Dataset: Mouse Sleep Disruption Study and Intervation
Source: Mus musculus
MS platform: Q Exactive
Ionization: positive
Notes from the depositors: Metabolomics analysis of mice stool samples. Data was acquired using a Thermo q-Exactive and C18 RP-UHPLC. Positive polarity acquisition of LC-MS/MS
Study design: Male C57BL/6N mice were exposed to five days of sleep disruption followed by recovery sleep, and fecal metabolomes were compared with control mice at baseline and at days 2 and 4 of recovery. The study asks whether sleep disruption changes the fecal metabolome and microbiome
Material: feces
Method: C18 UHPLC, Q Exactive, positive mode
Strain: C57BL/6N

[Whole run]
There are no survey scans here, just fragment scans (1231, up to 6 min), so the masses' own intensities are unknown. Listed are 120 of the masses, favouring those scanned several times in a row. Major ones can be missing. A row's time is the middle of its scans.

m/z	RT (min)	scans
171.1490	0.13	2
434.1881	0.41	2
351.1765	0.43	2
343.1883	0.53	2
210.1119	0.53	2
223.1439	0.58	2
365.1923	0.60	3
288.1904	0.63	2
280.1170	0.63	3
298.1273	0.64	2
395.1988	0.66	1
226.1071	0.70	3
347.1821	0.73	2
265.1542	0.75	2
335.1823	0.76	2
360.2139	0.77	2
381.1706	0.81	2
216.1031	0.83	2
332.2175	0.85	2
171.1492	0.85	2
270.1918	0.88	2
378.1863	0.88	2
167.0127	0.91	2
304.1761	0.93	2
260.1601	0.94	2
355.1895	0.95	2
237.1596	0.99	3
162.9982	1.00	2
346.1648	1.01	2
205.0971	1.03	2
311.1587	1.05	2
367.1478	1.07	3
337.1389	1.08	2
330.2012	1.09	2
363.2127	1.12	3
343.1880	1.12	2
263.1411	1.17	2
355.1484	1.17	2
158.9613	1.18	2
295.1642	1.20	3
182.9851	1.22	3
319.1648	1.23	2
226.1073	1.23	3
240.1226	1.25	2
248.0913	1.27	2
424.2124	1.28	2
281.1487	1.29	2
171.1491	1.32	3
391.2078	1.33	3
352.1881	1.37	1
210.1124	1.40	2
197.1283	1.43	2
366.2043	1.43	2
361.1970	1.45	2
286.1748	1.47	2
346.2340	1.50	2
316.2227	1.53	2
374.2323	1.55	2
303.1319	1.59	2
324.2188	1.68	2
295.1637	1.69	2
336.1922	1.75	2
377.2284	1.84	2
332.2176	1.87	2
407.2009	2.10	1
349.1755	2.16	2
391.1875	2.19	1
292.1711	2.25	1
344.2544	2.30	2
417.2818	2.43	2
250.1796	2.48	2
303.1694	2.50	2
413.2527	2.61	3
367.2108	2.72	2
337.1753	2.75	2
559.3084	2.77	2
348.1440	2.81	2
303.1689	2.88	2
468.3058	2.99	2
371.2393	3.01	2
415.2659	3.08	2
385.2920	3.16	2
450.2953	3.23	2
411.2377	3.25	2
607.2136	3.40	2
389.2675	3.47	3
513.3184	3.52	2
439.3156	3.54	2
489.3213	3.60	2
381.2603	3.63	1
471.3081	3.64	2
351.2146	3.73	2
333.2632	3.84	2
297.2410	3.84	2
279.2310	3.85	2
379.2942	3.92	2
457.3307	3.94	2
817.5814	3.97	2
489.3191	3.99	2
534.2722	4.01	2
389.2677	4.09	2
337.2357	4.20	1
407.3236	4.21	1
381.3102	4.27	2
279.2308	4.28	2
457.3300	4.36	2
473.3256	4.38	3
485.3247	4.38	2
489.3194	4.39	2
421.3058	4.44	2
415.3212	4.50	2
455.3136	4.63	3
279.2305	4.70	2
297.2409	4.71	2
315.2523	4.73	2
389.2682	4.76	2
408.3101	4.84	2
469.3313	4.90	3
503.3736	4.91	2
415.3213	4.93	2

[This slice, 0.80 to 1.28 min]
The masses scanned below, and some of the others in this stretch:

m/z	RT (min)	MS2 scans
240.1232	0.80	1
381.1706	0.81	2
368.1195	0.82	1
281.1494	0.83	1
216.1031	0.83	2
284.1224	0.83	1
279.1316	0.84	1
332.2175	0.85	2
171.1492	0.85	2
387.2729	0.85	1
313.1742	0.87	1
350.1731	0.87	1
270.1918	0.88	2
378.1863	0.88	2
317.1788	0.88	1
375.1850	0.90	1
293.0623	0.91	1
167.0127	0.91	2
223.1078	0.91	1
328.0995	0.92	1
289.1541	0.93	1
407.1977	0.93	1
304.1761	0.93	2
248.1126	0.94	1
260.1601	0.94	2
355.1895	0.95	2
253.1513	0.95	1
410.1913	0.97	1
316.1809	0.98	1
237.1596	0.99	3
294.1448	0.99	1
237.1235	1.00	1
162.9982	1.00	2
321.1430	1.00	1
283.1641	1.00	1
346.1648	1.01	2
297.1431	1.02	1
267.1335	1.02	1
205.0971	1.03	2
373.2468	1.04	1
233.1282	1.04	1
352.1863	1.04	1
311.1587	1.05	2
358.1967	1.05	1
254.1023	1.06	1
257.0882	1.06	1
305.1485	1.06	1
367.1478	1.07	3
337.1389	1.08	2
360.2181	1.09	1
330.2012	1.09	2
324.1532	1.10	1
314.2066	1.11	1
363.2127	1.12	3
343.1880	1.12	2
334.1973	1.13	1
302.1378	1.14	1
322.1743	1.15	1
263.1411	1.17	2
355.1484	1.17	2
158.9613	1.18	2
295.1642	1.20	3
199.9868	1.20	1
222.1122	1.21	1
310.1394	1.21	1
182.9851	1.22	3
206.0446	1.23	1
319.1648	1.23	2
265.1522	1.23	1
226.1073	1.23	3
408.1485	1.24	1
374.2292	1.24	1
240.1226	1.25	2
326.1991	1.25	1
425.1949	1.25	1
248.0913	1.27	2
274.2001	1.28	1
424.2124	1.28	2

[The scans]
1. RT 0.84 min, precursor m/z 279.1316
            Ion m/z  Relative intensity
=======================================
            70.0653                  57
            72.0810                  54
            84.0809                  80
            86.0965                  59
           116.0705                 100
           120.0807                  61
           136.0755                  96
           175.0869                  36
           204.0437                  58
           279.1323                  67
Assigned product ions: 136.0755 C8H10NO+, 120.0807 C8H10N+, 116.0705 C5H10NO2+, 84.0809 C5H10N+. Best ion formula, uncertain: C14H19N2O4+.

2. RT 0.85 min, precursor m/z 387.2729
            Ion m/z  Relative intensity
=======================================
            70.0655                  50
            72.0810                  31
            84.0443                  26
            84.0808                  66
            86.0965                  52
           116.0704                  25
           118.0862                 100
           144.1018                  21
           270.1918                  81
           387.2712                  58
C17H35N6O4+; most likely C17H34N6O4 as [M+H]+. No structure assigned.

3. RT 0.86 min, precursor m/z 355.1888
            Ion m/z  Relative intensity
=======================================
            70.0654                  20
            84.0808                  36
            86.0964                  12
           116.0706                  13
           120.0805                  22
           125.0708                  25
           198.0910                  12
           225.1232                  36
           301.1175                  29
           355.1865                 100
By mass alone: 120.0805 C8H10N+, 116.0706 C5H10NO2+, 86.0964 C5H12N+, 84.0808 C5H10N+, 70.0654 C4H8N+. Possible markers: 120.0805 (phenylalanine immonium), 86.0964 (leucine or isoleucine immonium), 84.0808 (lysine or pipecolate immonium).

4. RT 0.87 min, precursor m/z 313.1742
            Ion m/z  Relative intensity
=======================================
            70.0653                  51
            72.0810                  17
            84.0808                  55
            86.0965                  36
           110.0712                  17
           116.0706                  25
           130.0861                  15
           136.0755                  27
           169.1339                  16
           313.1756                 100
Peaks explained: 136.0755 C8H10NO+, 86.0965 C5H12N+, 84.0808 C5H10N+, 70.0653 C4H8N+. Best ion formula, uncertain: C15H25N2O5+.

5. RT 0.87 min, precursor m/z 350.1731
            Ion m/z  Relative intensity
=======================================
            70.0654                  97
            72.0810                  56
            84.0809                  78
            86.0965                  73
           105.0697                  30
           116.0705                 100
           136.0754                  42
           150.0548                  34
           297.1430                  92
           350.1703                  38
Best ion formula, uncertain: C14H28N3O5S+. The call may need more than this one scan.
Candidates for C14H27N3O5S [M+H]+, with the chance of each:
27% Thr-Val-Met, CSCCC(NC(=O)C(NC(=O)C(N)C(C)O)C(C)C)C(=O)O
73% not listed

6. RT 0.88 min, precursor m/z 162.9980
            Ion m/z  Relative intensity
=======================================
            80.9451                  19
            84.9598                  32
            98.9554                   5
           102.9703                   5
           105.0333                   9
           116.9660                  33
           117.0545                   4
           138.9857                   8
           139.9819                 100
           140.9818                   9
Likely inorganic or metal-containing ion. This scan alone may not settle the call.

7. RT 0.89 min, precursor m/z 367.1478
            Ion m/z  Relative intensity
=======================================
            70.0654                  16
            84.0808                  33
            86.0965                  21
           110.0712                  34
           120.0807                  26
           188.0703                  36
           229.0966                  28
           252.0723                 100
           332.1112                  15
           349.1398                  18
Mass differences fit H2O + NH3 to 332.1112. C17H23N2O7+; most likely C17H22N2O7 as [M+H]+. No structure assigned. This scan alone may not settle the call.
Candidates for C17H22N2O7 [M+H]+, with the chance of each:
27% 1-beta-D-Glucopyranosyl-L-tryptophan, NC(Cc1cn(C2OC(CO)C(O)C(O)C2O)c2ccccc12)C(=O)O
4% Tryptophan 2-C-mannoside, NC(Cc1c(C2OC(CO)C(O)C(O)C2O)[nH]c2ccccc12)C(=O)O
69% not listed

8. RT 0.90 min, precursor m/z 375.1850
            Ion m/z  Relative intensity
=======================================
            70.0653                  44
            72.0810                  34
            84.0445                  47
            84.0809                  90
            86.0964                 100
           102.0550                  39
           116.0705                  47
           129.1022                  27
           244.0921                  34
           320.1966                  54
Assigned ions: 116.0705 C5H10NO2+, 102.0550 C4H8NO2+, 86.0964 C5H12N+, 84.0809 C5H10N+, 84.0445 C4H6NO+, 70.0653 C4H8N+. C15H27N4O7+; most likely C15H26N4O7 as [M+H]+. No structure assigned.

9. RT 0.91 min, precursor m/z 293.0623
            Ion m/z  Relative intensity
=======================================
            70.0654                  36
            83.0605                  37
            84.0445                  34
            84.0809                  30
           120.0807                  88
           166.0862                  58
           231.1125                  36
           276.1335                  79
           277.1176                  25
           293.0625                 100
By mass alone: 84.0809 C5H10N+, 84.0445 C4H6NO+, 83.0605 C4H7N2+, 70.0654 C4H8N+. Possible markers: 84.0809 (lysine or pipecolate immonium), 84.0445 (glutamate or glutamine fragment), 70.0654 (proline immonium).

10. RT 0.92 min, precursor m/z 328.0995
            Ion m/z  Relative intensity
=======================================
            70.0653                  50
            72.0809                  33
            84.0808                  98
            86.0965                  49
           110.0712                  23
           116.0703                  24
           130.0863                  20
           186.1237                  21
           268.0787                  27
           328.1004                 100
Mass differences fit C2H4O2 to 268.0787. Fragment formulas: 86.0965 C5H12N+, 84.0808 C5H10N+, 72.0809 C4H10N+, 70.0653 C4H8N+. C12H19NNaO8+; most likely C12H19NO8 as [M+Na]+. No structure assigned.

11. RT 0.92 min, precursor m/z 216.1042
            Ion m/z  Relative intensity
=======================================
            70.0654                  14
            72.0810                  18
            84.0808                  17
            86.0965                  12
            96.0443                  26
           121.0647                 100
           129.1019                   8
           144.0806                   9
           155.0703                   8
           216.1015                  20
Formula candidates: C10H18NO2S+, score 0.66. Under C10H18NO2S+: assigned product ions: 121.0647 C8H9O+, 96.0443 C5H6NO+, 84.0808 C5H10N+, 72.0810 C4H10N+.

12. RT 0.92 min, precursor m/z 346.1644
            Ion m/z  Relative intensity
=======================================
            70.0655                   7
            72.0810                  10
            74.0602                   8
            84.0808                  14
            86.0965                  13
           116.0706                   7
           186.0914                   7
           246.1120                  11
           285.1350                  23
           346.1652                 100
By mass alone: 116.0706 C5H10NO2+, 86.0965 C5H12N+, 84.0808 C5H10N+, 74.0602 C3H8NO+, 72.0810 C4H10N+. Possible markers: 86.0965 (leucine or isoleucine immonium), 84.0808 (lysine or pipecolate immonium).

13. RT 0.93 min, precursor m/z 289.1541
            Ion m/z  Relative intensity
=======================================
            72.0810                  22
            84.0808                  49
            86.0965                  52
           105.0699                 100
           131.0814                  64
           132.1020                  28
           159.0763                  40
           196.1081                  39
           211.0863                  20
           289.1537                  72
Assigned product ions: 159.0763 C6H11N2O3+, 132.1020 C6H14NO2+, 131.0814 C5H11N2O2+, 105.0699 C8H9+, 86.0965 C5H12N+, 84.0808 C5H10N+. C16H21N2O3+; most likely C16H20N2O3 as [M+H]+. No structure assigned.

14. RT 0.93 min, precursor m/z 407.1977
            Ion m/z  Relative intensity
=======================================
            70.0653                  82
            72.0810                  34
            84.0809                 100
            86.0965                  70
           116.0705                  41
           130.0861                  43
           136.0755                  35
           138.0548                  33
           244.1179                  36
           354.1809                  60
By mass alone: 116.0705 C5H10NO2+, 86.0965 C5H12N+, 84.0809 C5H10N+, 72.0810 C4H10N+, 70.0653 C4H8N+. Possible markers: 86.0965 (leucine or isoleucine immonium), 84.0809 (lysine or pipecolate immonium), 70.0653 (proline immonium). Formula candidates: C24H27N2O4+, score 0.24.

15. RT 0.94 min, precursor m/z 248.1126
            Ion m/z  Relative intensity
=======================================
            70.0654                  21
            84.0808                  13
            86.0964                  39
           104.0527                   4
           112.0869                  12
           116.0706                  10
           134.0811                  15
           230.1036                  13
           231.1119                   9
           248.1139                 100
Best ion formula, uncertain: C11H14N5O2+. This scan alone may not settle the call.

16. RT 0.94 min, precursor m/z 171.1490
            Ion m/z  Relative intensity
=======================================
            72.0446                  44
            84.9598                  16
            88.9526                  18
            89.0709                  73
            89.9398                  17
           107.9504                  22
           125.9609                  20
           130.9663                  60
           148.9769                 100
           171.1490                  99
Fragment formulas: 89.0709 C3H9N2O+, 72.0446 C3H6NO+. Best ion formula, uncertain: C9H19N2O+. Some main peaks are unassigned, so the spectrum may be mixed.

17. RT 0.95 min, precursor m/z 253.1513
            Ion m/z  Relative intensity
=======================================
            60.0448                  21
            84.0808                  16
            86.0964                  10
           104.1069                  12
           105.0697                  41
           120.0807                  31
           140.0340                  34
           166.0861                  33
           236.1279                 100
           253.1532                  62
Assigned product ions: 166.0861 C9H12NO2+, 120.0807 C8H10N+, 105.0697 C8H9+. C11H22N2NaO3+; most likely C11H22N2O3 as [M+Na]+. No structure assigned.

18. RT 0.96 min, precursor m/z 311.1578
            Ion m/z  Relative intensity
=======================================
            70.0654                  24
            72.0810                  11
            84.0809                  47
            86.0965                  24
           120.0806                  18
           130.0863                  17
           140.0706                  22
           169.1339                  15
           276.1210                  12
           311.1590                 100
Mass differences fit H2O + NH3 to 276.1210. Assigned product ions: 169.1339 C9H17N2O+, 140.0706 C7H10NO2+, 120.0806 C8H10N+, 86.0965 C5H12N+, 84.0809 C5H10N+, 70.0654 C4H8N+. C15H23N2O5+; most likely C15H22N2O5 as [M+H]+. No structure assigned.

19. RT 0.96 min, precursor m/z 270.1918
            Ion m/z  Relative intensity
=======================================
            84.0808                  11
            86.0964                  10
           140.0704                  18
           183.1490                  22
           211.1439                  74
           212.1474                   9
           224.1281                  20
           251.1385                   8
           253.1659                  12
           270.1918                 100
Mass differences fit NH3 to 253.1659. Fragments: 211.1439 C11H19N2O2+, 183.1490 C10H19N2O+. C12H24N5O2+; most likely C12H23N5O2 as [M+H]+. No structure assigned.
Candidates for C12H23N5O2 [M+H]+, with the chance of each:
45% cyclo(L-Leu-Arg), CC(C)CC1NC(=O)C(CCCNC(=N)N)NC1=O
4% CCC(C)C1NC(=O)C(CCCNC(=N)N)NC1=O (in silico)
51% not listed

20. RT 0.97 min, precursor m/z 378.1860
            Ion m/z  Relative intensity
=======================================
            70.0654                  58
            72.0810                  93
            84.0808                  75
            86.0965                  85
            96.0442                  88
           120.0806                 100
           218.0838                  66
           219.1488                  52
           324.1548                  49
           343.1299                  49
Mass differences fit 3 H2O to 324.1548. By mass alone: 120.0806 C8H10N+, 86.0965 C5H12N+, 84.0808 C5H10N+, 72.0810 C4H10N+, 70.0654 C4H8N+. Possible markers: 120.0806 (phenylalanine immonium), 86.0965 (leucine or isoleucine immonium), 84.0808 (lysine or pipecolate immonium). Formula candidates: C15H28N3O8+, score 0.09.

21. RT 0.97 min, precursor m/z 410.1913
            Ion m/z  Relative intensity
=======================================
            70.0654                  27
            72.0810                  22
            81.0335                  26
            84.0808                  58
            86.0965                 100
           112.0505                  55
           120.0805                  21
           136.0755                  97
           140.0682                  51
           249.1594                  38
Peaks explained: 136.0755 C8H10NO+, 112.0505 C4H6N3O+, 86.0965 C5H12N+, 84.0808 C5H10N+. C19H28N3O7+; most likely C19H27N3O7 as [M+H]+. No structure assigned.
Candidates for C19H27N3O7 [M+H]+, with the chance of each:
22% Tyr-Leu-Asp, CC(C)CC(NC(=O)C(N)Cc1ccc(O)cc1)C(=O)NC(CC(=O)O)C(=O)O
9% Tyr-Asp-Leu, CC(C)CC(NC(=O)C(CC(=O)O)NC(=O)C(N)Cc1ccc(O)cc1)C(=O)O
8% Leu-Tyr-Asp, CC(C)CC(N)C(=O)NC(Cc1ccc(O)cc1)C(=O)NC(CC(=O)O)C(=O)O
8% Tyr-Ile-Asp, CCC(C)C(NC(=O)C(N)Cc1ccc(O)cc1)C(=O)NC(CC(=O)O)C(=O)O
5% Ile-Tyr-Asp, CCC(C)C(N)C(=O)NC(Cc1ccc(O)cc1)C(=O)NC(CC(=O)O)C(=O)O
48% not listed

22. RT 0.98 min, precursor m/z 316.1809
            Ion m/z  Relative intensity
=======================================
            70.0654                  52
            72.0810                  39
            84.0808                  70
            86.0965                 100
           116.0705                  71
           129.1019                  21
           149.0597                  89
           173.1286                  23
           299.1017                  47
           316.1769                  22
By mass alone: 116.0705 C5H10NO2+, 86.0965 C5H12N+, 84.0808 C5H10N+, 72.0810 C4H10N+, 70.0654 C4H8N+. Possible markers: 86.0965 (leucine or isoleucine immonium), 84.0808 (lysine or pipecolate immonium), 70.0654 (proline immonium).

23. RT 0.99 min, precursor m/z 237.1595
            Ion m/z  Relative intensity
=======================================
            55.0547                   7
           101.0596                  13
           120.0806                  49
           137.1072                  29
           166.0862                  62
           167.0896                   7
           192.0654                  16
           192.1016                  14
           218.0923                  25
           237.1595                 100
Mass differences fit C2H7N to 192.1016. C13H21N2O2+; most likely C13H20N2O2 as [M+H]+. No structure assigned. This scan alone may not settle the call.
Candidates for C13H20N2O2 [M+H]+, with the chance of each:
17% N-(4-aminobutyl)-3-(2-hydroxyphenyl)propanamide, NCCCCNC(=O)CCc1ccccc1O
16% N-(4-aminobutyl)-3-(4-hydroxyphenyl)propanimidic acid, NCCCCNC(=O)CCc1ccc(O)cc1
67% not listed

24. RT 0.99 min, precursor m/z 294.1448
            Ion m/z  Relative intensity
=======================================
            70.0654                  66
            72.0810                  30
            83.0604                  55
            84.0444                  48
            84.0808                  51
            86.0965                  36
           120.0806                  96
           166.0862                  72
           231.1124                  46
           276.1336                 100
Mass differences fit H2O to 276.1336. Fragment formulas: 276.1336 C14H18N3O3+, 166.0862 C9H12NO2+, 120.0806 C8H10N+, 70.0654 C4H8N+. [M+H]+ of C14H19N3O4; a weak lead is Gln-Phe, NC(=O)CCC(N)C(=O)NC(Cc1ccccc1)C(=O)O or something close to it.

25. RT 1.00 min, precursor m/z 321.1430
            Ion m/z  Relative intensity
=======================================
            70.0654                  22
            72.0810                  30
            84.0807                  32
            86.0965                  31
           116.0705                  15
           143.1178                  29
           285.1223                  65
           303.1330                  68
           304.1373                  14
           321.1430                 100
Mass differences fit H2O to 303.1330, 2 H2O to 285.1223. Fragments: 303.1330 C16H19N2O4+, 285.1223 C16H17N2O3+, 143.1178 C7H15N2O+, 86.0965 C5H12N+, 84.0807 C5H10N+, 72.0810 C4H10N+. [M+H]+ of C16H20N2O5; a weak lead is Cc1ncc(CO)c(Cc2nc(C)c(O)c(CO)c2CO)c1O or something close to it.
Candidates for C16H20N2O5 [M+H]+, with the chance of each:
33% Cc1ncc(CO)c(Cc2nc(C)c(O)c(CO)c2CO)c1O
13% CC1=C(O)C(=CO)C(CO)=CN1Cc1cnc(C)c(O)c1CO
8% Cc1ncc(CO)c(CO)c1Oc1c(C)ncc(CO)c1CO
4% Cc1ncc(Cc2nc(C)c(O)c(CO)c2CO)c(CO)c1O
3% Cc1ncc(COCc2c(CO)cnc(C)c2O)c(CO)c1O
39% not listed

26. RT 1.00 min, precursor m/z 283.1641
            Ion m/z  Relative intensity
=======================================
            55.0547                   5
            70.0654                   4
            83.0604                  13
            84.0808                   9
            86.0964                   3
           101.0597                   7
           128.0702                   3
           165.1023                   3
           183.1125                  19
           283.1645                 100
Best ion formula, uncertain: C14H23N2O4+. This scan alone may not settle the call.

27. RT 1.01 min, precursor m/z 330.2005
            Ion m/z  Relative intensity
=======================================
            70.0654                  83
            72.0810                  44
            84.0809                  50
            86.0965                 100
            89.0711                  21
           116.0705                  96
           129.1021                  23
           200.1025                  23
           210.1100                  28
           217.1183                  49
Peaks explained: 116.0705 C5H10NO2+, 86.0965 C5H12N+. [M+H]+ of C15H27N3O5; a weak lead is Ile-Thr-Pro, CCC(C)C(N)C(=O)NC(C(=O)N1CCCC1C(=O)O)C(C)O or something close to it.
Candidates for C15H27N3O5 [M+H]+, with the chance of each:
10% Ile-Thr-Pro, CCC(C)C(N)C(=O)NC(C(=O)N1CCCC1C(=O)O)C(C)O
7% Leu-Thr-Pro, CC(C)CC(N)C(=O)NC(C(=O)N1CCCC1C(=O)O)C(C)O
83% not listed

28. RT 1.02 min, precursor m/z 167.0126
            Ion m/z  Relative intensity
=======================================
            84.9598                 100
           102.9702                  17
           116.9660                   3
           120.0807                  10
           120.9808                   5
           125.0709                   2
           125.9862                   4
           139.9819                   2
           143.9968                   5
Reads as calcium adduct ion (CaC5H7N2O2+).

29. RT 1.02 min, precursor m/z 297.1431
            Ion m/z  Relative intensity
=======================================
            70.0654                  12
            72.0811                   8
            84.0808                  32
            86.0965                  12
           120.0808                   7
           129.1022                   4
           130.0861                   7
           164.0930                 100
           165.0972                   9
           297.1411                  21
Best ion formula, uncertain: C14H21N2O5+. This scan alone may not settle the call.

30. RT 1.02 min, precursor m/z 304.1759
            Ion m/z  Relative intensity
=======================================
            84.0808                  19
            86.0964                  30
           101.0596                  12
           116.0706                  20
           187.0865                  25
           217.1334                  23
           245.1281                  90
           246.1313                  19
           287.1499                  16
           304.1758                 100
Mass differences fit NH3 to 287.1499. Fragments: 245.1281 C14H17N2O2+, 217.1334 C13H17N2O+, 187.0865 C11H11N2O+, 86.0964 C5H12N+. [M+H]+ of C15H21N5O2; probably N=C(N)NCCCC1NC(=O)C(Cc2ccccc2)NC1=O or a near isomer. Likely class: Carboxylic acids and derivatives.

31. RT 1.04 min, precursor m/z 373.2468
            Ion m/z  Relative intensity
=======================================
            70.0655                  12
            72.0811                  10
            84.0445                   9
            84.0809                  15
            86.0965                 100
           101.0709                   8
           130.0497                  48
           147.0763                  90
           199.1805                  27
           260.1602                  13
By mass alone: 130.0497 C5H8NO3+, 86.0965 C5H12N+, 84.0809 C5H10N+, 72.0811 C4H10N+, 70.0655 C4H8N+. Possible markers: 86.0965 (leucine or isoleucine immonium), 84.0809 (lysine or pipecolate immonium). Formula candidates: C22H33N2O3+, score 0.25.

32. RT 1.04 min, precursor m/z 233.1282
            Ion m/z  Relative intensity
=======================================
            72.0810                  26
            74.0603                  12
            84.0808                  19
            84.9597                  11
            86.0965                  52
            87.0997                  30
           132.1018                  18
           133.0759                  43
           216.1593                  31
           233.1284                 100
Assigned ions: 133.0759 C8H9N2+, 86.0965 C5H12N+, 72.0810 C4H10N+. Best ion formula, uncertain: C13H17N2O2+.

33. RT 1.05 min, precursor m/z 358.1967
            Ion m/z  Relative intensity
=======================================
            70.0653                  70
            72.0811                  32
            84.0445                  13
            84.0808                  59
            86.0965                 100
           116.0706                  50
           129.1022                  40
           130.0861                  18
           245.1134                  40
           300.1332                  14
[M+H]+ of C16H27N3O6; a weak lead is Ile-Pro-Glu, CCC(C)C(N)C(=O)N1CCCC1C(=O)NC(CCC(=O)O)C(=O)O or something close to it. This scan alone may not settle the call.
Candidates for C16H27N3O6 [M+H]+, with the chance of each:
11% Ile-Pro-Glu, CCC(C)C(N)C(=O)N1CCCC1C(=O)NC(CCC(=O)O)C(=O)O
8% Leu-Pro-Glu, CC(C)CC(N)C(=O)N1CCCC1C(=O)NC(CCC(=O)O)C(=O)O
81% not listed

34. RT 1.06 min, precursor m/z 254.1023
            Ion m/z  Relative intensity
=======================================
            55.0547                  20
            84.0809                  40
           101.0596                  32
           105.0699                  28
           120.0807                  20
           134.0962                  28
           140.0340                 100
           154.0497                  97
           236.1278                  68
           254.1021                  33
Peaks explained: 154.0497 C7H8NO3+, 140.0340 C6H6NO3+, 84.0809 C5H10N+. C12H16NO5+; most likely C12H15NO5 as [M+H]+. No structure assigned.

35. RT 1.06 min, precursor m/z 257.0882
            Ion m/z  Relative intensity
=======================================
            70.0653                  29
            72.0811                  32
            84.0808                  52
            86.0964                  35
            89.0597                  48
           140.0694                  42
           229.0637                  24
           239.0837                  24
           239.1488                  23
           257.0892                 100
By mass alone: 89.0597 C4H9O2+, 86.0964 C5H12N+, 84.0808 C5H10N+, 72.0811 C4H10N+, 70.0653 C4H8N+. Possible markers: 89.0597 (polyethylene glycol unit), 86.0964 (leucine or isoleucine immonium), 84.0808 (lysine or pipecolate immonium). Formula candidates: C9H13N4O5+, score 0.08.

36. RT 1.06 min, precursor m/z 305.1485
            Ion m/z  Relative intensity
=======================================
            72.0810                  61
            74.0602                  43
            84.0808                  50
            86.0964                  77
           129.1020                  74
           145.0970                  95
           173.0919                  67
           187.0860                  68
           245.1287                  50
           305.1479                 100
Mass differences fit C2H4O2 to 245.1287. Ion formula C16H21N2O4+; adduct and structure open. This scan alone may not settle the call.

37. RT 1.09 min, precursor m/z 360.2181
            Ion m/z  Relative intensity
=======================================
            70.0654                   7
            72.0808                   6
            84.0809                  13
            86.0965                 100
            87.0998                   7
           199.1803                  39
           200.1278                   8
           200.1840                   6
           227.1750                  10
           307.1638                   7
By mass alone: 86.0965 C5H12N+, 84.0809 C5H10N+, 72.0808 C4H10N+, 70.0654 C4H8N+. Possible markers: 86.0965 (leucine or isoleucine immonium).

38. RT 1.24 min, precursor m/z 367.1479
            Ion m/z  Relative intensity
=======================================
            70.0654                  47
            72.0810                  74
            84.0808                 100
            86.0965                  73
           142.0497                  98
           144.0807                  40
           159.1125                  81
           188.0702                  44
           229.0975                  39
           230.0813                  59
Fragment formulas: 230.0813 C13H12NO3+, 159.1125 C7H15N2O2+, 142.0497 C6H8NO3+, 86.0965 C5H12N+, 84.0808 C5H10N+, 72.0810 C4H10N+. C17H23N2O7+; most likely C17H22N2O7 as [M+H]+. No structure assigned.

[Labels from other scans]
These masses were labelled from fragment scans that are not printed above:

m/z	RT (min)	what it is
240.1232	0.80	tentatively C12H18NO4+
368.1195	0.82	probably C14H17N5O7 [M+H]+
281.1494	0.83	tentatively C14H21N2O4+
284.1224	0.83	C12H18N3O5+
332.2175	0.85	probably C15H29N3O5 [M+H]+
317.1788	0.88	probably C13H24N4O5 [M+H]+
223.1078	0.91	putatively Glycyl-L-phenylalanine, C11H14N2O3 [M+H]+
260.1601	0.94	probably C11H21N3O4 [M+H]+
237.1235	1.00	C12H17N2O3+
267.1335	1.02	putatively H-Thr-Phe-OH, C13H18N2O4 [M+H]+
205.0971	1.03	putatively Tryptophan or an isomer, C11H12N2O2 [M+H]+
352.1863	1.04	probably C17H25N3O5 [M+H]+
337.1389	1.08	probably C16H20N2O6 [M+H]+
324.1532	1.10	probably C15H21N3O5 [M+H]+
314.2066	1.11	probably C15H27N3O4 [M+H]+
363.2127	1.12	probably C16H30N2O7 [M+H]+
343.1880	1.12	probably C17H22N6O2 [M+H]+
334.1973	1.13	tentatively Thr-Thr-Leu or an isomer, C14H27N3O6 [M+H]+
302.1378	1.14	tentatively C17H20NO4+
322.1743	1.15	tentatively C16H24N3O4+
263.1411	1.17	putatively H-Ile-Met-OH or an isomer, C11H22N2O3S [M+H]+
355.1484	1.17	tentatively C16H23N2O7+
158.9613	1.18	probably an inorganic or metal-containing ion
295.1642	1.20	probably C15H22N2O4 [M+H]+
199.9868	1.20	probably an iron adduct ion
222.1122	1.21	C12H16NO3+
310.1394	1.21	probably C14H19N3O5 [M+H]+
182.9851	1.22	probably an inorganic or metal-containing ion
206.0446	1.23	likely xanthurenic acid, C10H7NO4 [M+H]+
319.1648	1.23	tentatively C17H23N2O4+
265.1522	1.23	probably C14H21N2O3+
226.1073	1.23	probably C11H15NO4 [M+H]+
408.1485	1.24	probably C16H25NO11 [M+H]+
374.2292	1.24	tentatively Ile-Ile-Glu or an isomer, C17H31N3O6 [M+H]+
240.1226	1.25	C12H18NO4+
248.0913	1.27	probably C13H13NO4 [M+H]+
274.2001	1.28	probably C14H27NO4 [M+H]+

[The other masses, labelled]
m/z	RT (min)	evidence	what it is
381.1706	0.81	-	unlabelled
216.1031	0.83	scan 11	unlabelled
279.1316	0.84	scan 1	tentatively C14H19N2O4+
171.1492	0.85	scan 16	tentatively C9H19N2O+ (the spectrum may be mixed)
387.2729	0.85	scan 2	probably C17H34N6O4 [M+H]+
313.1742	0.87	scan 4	tentatively C15H25N2O5+
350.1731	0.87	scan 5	tentatively C14H28N3O5S+
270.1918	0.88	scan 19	probably C12H23N5O2 [M+H]+
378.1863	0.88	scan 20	unlabelled
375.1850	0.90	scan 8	probably C15H26N4O7 [M+H]+
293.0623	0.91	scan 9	unlabelled
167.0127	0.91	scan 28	probably a calcium adduct ion
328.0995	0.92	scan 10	probably C12H19NO8 [M+Na]+
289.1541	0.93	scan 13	probably C16H20N2O3 [M+H]+
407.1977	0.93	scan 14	unlabelled
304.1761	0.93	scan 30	likely N=C(N)NCCCC1NC(=O)C(Cc2ccccc2)NC1=O or an isomer, C15H21N5O2 [M+H]+
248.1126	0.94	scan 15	tentatively C11H14N5O2+
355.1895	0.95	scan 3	unlabelled
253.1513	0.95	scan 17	probably C11H22N2O3 [M+Na]+
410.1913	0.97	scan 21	probably C19H27N3O7 [M+H]+
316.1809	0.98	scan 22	unlabelled
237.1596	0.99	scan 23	probably C13H20N2O2 [M+H]+
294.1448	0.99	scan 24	tentatively Gln-Phe or an isomer, C14H19N3O4 [M+H]+
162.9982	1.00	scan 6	probably an inorganic or metal-containing ion
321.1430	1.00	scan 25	tentatively Cc1ncc(CO)c(Cc2nc(C)c(O)c(CO)c2CO)c1O or an isomer, C16H20N2O5 [M+H]+
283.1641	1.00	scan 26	tentatively C14H23N2O4+
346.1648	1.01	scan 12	unlabelled
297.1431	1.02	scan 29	tentatively C14H21N2O5+
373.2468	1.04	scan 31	unlabelled
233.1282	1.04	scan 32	tentatively C13H17N2O2+
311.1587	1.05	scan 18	probably C15H22N2O5 [M+H]+
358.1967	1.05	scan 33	tentatively Ile-Pro-Glu or an isomer, C16H27N3O6 [M+H]+
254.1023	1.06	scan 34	probably C12H15NO5 [M+H]+
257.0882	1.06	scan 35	unlabelled
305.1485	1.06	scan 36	probably C16H21N2O4+
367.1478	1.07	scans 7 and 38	probably C17H22N2O7 [M+H]+
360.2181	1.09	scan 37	unlabelled
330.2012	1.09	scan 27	tentatively Ile-Thr-Pro or an isomer, C15H27N3O5 [M+H]+
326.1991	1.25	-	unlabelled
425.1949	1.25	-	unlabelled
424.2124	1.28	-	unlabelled